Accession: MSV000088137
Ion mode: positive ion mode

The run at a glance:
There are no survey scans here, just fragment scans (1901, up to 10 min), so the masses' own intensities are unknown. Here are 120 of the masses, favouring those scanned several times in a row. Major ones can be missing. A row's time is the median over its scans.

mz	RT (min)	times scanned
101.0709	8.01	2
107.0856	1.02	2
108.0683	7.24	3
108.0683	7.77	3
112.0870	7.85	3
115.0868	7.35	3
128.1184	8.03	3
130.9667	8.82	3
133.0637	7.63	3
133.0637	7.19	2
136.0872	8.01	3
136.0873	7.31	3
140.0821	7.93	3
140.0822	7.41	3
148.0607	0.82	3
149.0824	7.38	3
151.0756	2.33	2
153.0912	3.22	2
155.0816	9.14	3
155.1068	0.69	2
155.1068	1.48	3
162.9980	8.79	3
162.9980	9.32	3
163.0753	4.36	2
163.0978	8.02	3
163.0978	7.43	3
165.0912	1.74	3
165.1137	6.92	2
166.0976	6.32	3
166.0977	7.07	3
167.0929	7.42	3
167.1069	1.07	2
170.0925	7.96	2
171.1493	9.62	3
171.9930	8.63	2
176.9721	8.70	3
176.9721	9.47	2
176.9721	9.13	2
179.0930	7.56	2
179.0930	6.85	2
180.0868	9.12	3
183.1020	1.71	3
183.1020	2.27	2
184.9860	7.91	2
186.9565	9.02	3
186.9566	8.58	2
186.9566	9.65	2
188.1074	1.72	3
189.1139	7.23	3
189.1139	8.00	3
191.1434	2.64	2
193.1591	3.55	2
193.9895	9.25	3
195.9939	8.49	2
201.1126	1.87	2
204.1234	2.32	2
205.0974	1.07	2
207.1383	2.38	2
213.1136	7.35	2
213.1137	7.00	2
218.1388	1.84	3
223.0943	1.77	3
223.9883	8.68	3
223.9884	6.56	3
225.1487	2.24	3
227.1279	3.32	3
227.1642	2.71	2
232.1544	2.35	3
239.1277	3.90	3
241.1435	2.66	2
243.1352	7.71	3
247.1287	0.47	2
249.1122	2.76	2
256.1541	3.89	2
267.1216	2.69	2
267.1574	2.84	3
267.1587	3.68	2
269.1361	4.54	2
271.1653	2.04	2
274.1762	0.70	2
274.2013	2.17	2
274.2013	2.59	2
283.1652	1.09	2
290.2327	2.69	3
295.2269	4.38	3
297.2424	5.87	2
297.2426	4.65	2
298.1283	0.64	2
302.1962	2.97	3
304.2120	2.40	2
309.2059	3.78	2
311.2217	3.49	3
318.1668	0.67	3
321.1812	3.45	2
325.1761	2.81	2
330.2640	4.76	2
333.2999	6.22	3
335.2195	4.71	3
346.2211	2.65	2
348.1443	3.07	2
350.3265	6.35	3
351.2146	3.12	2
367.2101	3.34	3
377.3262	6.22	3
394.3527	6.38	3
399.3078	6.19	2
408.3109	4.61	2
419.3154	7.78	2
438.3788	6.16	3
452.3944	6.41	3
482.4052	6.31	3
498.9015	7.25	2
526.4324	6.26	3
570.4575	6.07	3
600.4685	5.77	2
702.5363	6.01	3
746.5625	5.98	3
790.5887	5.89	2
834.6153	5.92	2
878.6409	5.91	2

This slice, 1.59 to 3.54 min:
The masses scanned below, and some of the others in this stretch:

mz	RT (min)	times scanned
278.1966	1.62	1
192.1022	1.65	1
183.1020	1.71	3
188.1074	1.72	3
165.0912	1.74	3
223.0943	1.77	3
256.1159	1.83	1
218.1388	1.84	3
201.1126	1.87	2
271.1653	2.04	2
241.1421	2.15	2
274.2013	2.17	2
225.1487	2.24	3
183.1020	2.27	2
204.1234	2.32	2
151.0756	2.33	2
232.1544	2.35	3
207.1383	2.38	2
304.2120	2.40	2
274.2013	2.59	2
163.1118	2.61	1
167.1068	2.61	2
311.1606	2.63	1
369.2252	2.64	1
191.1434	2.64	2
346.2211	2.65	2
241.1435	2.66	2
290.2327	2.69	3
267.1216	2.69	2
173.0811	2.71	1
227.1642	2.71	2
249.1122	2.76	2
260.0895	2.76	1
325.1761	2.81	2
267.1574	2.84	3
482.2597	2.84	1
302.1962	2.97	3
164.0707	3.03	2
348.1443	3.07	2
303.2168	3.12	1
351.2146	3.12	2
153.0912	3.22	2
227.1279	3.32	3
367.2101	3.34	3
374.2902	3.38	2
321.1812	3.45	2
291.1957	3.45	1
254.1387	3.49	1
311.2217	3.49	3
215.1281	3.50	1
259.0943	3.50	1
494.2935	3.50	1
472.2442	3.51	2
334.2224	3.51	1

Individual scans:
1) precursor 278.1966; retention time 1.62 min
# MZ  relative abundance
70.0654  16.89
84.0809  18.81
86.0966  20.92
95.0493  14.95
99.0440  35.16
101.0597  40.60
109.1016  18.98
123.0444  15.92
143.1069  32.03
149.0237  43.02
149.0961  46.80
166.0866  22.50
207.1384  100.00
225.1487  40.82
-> Ion formula C13H28NO5+; adduct and structure open. A better scan would help confirm this. Confidence 0.94.
Fragment ions: 95.0493 = C6H7O+; 99.0440 = C5H7O2+; 101.0597 = C5H9O2+; 109.1016 = C8H13+; 123.0444 = C7H7O2+; 143.1069 = C8H15O2+; 149.0961 = C10H13O+; 207.1384 = C13H19O2+; 225.1487 = C13H21O3+

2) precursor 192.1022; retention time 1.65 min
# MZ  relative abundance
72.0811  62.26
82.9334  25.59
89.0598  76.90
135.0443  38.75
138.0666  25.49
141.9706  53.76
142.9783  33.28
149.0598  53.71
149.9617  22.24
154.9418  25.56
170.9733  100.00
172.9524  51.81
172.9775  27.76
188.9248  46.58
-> Ion formula probably C11H14NO2+. Some main peaks are unassigned, so the spectrum may be mixed.

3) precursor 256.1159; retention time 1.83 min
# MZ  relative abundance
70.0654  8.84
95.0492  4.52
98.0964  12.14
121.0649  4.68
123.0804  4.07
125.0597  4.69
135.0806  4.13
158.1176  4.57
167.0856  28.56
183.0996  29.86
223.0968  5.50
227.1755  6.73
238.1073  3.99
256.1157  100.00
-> Ion formula C10H19NNaO5+; adduct and structure open. This ion alone may not settle the call. Confidence 0.90.
Fragment ions: 70.0654 = C4H8N+; 95.0492 = C6H7O+; 98.0964 = C6H12N+; 121.0649 = C8H9O+; 123.0804 = C8H11O+; 125.0597 = C7H9O2+; 135.0806 = C9H11O+; 158.1176 = C8H16NO2+; 183.0996 = C8H16NaO3+; 256.1157 = C10H19NNaO5+ (precursor)

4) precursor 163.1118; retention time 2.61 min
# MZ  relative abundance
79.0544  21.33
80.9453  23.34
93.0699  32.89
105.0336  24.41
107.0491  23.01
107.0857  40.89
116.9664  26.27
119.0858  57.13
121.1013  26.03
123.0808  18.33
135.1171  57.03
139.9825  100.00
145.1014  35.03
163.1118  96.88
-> Ion formula C11H15O+; adduct and structure open. Confidence 1.00.
Fragment ions: 79.0544 = C6H7+; 93.0699 = C7H9+; 105.0336 = C7H5O+; 107.0491 = C7H7O+; 107.0857 = C8H11+; 119.0858 = C9H11+; 121.1013 = C9H13+; 123.0808 = C8H11O+; 135.1171 = C10H15+; 145.1014 = C11H13+; 163.1118 = C11H15O+ (precursor)

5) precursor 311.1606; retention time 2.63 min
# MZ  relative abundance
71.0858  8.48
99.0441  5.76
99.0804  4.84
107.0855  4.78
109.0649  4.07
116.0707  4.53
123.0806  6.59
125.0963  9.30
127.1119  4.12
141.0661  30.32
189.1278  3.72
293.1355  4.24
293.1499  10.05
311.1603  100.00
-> C15H23N2O5+; most likely C15H22N2O5 as [M+H]+. No structure assigned. A better scan would help confirm this. Confidence 0.72.
Fragment ions: 71.0858 = C5H11+; 99.0441 = C5H7O2+; 99.0804 = C6H11O+; 107.0855 = C8H11+; 109.0649 = C7H9O+; 116.0707 = C5H10NO2+; 123.0806 = C8H11O+; 125.0963 = C8H13O+; 127.1119 = C8H15O+; 141.0661 = C6H9N2O2+; 189.1278 = C13H17O+; 293.1499 = C15H21N2O4+; 311.1603 = C15H23N2O5+ (precursor)

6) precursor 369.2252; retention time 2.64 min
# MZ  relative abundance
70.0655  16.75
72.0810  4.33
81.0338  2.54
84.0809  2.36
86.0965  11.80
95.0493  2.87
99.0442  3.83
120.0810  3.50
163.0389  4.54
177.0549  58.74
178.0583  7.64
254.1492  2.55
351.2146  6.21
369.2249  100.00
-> Mass differences fit H2O to 351.2146. By mass alone: 120.0810 C8H10N+, 99.0442 C5H7O2+, 86.0965 C5H12N+, 72.0810 C4H10N+, 70.0655 C4H8N+. Commonly read as 86.0965 (leucine or isoleucine immonium), 70.0655 (proline immonium), though other structures fit. Formula: undetermined. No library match.

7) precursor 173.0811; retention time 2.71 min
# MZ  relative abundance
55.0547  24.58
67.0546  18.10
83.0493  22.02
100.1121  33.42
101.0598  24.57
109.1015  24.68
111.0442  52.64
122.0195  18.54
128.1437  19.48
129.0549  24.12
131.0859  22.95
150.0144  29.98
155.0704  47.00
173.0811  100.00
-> Mass differences fit H2O to 155.0704. By mass alone: 155.0704 C8H11O3+, 129.0549 C6H9O3+, 111.0442 C6H7O2+, 101.0598 C5H9O2+, 83.0493 C5H7O+, 67.0546 C5H7+, 55.0547 C4H7+. Formula: undetermined. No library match.

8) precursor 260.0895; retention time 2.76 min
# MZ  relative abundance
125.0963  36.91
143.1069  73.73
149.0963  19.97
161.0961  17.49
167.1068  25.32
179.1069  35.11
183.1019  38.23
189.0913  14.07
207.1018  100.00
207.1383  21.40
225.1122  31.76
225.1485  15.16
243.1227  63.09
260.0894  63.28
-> C12H15NNaO4+; most likely C12H15NO4 as [M+Na]+. No structure assigned. This ion alone may not settle the call. Confidence 0.90.
Fragment ions: 125.0963 = C8H13O+; 149.0963 = C10H13O+; 161.0961 = C11H13O+; 167.1068 = C10H15O2+; 179.1069 = C11H15O2+; 183.1019 = C10H15O3+; 189.0913 = C12H13O2+; 207.1018 = C12H15O3+; 260.0894 = C12H15NNaO4+ (precursor)

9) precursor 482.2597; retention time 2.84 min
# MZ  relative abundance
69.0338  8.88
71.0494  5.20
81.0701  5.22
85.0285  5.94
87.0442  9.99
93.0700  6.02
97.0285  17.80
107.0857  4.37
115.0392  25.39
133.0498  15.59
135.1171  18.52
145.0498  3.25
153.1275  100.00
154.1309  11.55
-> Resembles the [M+NH4]+ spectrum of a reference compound (CC(O)C=CC1C(C)CC(OC2OC(COC3OCC(O)(CO)C3O)C(O)C(O)C2O)CC1(C)C, m/z 524.3065); the precursor differs by -C3H6. (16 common, 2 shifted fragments) Ion C21H40NO11+, neutral C21H36O11. The scaffold is a hypothesis.
Fragment ions: 69.0338 = C4H5O+; 81.0701 = C6H9+; 85.0285 = C4H5O2+; 87.0442 = C4H7O2+; 93.0700 = C7H9+; 97.0285 = C5H5O2+; 107.0857 = C8H11+; 115.0392 = C5H7O3+; 133.0498 = C5H9O4+; 135.1171 = C10H15+; 145.0498 = C6H9O4+; 153.1275 = C10H17O+

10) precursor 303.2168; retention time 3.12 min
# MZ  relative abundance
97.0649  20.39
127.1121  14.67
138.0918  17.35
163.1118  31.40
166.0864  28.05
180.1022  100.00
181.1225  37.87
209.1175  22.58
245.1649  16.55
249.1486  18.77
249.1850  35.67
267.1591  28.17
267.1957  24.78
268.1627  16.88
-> Ion formula probably C16H31O5+. This ion alone may not settle the call. Some main peaks are unassigned, so the spectrum may be mixed.

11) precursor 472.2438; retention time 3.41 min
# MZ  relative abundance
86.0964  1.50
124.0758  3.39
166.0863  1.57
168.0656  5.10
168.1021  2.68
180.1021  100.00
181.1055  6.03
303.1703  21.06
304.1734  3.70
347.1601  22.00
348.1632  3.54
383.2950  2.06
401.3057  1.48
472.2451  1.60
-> Ion formula probably C25H34N3O6+. A better scan would help confirm this. Confidence 0.84.
Fragment ions: 168.0656 = C8H10NO3+; 180.1021 = C10H14NO2+; 303.1703 = C17H23N2O3+; 347.1601 = C18H23N2O5+; 472.2451 = C25H34N3O6+ (precursor)

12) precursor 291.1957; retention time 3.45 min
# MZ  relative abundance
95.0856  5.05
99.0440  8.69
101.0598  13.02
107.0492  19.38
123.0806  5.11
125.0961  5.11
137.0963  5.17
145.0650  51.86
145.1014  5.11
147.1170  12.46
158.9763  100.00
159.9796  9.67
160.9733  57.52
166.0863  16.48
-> C18H27O3+; most likely C18H26O3 as [M+H]+. No structure assigned. Some main peaks are unassigned, so the spectrum may be mixed.

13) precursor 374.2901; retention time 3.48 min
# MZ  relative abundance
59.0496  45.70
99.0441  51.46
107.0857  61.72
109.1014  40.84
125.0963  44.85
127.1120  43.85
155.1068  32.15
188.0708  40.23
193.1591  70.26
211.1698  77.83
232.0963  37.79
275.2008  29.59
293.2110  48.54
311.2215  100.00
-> Ion formula C20H40NO5+; adduct and structure open. A better scan would help confirm this. Confidence 0.95.
Fragment ions: 59.0496 = C3H7O+; 99.0441 = C5H7O2+; 107.0857 = C8H11+; 109.1014 = C8H13+; 125.0963 = C8H13O+; 127.1120 = C8H15O+; 155.1068 = C9H15O2+; 193.1591 = C13H21O+; 211.1698 = C13H23O2+; 275.2008 = C18H27O2+; 293.2110 = C18H29O3+; 311.2215 = C18H31O4+

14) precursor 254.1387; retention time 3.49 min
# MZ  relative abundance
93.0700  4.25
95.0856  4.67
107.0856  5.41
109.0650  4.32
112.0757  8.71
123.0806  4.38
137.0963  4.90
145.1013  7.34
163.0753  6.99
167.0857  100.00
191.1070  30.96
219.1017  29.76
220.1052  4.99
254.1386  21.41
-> Ion formula C13H20NO4+; adduct and structure open.

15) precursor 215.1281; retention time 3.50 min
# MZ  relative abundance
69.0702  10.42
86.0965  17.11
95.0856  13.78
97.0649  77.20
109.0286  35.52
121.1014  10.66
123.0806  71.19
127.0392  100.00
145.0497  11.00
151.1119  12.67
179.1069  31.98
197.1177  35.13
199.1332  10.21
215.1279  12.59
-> Mass differences fit H2O to 197.1177, 2 H2O to 179.1069, CH2O2 + H2O to 151.1119, C6H10O4 to 69.0702. By mass alone: 151.1119 C10H15O+, 145.0497 C6H9O4+, 127.0392 C6H7O3+, 123.0806 C8H11O+, 121.1014 C9H13+, 97.0649 C6H9O+, 95.0856 C7H11+, 86.0965 C5H12N+, 69.0702 C5H9+. Commonly read as 86.0965 (leucine or isoleucine immonium), though other structures fit. Formula: undetermined. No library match.

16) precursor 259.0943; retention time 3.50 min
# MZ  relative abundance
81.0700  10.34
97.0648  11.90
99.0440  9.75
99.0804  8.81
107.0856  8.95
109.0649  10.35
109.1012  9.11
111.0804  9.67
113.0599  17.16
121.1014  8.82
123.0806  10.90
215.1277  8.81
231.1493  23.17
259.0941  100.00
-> C13H16NaO4+; most likely C13H16O4 as [M+Na]+. No structure assigned. A better scan would help confirm this. Confidence 0.88.
Fragment ions: 81.0700 = C6H9+; 97.0648 = C6H9O+; 99.0440 = C5H7O2+; 99.0804 = C6H11O+; 107.0856 = C8H11+; 109.0649 = C7H9O+; 109.1012 = C8H13+; 111.0804 = C7H11O+; 113.0599 = C6H9O2+; 121.1014 = C9H13+; 123.0806 = C8H11O+; 259.0941 = C13H16NaO4+ (precursor)

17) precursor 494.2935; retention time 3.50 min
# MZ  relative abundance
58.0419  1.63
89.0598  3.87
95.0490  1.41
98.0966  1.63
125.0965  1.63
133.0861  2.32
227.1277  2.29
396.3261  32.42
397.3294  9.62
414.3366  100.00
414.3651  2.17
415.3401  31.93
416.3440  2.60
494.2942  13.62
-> C27H44NO5S+; most likely C27H43NO5S as [M+H]+. No structure assigned. Confidence 0.80.
Fragment ions: 396.3261 = C27H42NO+; 414.3366 = C27H44NO2+; 494.2942 = C27H44NO5S+ (precursor)

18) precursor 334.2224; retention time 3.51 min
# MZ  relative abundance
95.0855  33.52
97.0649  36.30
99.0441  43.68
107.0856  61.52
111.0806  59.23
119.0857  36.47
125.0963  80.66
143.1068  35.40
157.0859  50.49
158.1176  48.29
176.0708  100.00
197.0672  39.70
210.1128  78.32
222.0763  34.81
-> Ion formula C16H32NO6+; adduct and structure open. A better scan would help confirm this. Confidence 0.96.
Fragment ions: 95.0855 = C7H11+; 97.0649 = C6H9O+; 99.0441 = C5H7O2+; 107.0856 = C8H11+; 111.0806 = C7H11O+; 119.0857 = C9H11+; 125.0963 = C8H13O+; 143.1068 = C8H15O2+; 157.0859 = C8H13O3+; 158.1176 = C8H16NO2+; 176.0708 = C10H10NO2+

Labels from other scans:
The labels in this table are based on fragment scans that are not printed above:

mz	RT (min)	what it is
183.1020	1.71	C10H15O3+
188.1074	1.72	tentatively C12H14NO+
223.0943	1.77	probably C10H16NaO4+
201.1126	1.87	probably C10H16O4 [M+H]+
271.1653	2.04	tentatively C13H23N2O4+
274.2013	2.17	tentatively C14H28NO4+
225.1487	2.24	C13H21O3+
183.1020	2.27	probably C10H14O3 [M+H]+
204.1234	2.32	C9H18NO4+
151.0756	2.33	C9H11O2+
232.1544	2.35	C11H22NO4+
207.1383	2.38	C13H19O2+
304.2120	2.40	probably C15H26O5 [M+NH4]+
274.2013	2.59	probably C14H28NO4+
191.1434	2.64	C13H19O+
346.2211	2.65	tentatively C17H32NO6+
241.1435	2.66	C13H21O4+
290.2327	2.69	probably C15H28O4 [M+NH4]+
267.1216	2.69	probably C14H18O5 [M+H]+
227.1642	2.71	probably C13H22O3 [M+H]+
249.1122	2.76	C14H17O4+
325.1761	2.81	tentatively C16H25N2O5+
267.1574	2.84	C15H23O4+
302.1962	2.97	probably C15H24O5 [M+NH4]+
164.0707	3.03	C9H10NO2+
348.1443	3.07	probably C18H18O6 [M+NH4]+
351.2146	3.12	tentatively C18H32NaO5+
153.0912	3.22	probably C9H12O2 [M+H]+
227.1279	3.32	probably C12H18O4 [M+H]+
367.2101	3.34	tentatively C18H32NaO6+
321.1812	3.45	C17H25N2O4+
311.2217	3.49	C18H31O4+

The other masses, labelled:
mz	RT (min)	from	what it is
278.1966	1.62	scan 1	probably C13H28NO5+
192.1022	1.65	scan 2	tentatively C11H14NO2+ (the spectrum may be mixed)
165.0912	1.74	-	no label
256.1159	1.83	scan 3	probably C10H19NNaO5+
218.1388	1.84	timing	probably [M+NH4]+ of the molecule that gives 201.1126 (C10H16O4)
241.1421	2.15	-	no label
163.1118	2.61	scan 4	C11H15O+
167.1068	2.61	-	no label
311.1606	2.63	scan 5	probably C15H22N2O5 [M+H]+
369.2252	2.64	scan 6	no label
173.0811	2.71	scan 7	no label
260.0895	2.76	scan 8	probably C12H15NO4 [M+Na]+
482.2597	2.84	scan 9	probably C21H36O11 [M+NH4]+
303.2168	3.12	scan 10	tentatively C16H31O5+ (the spectrum may be mixed)
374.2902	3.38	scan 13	probably C20H40NO5+
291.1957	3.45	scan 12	probably C18H26O3 [M+H]+ (the spectrum may be mixed)
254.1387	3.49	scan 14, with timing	probably [M+NH4]+ of the molecule that gives 259.0943 (C13H16O4)
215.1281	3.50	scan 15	no label
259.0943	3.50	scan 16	probably C13H16O4 [M+Na]+
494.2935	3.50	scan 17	probably C27H43NO5S [M+H]+
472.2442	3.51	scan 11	tentatively C25H34N3O6+
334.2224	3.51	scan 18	probably C16H32NO6+

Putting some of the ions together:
- At 1.87 min, 2 masses probably come from one molecule, C10H16O4: 201.1126 [M+H]+ and 218.1388 [M+NH4]+.
- At 3.50 min, 2 masses probably come from one molecule, C13H16O4: 259.0943 [M+Na]+ and 254.1387 [M+NH4]+.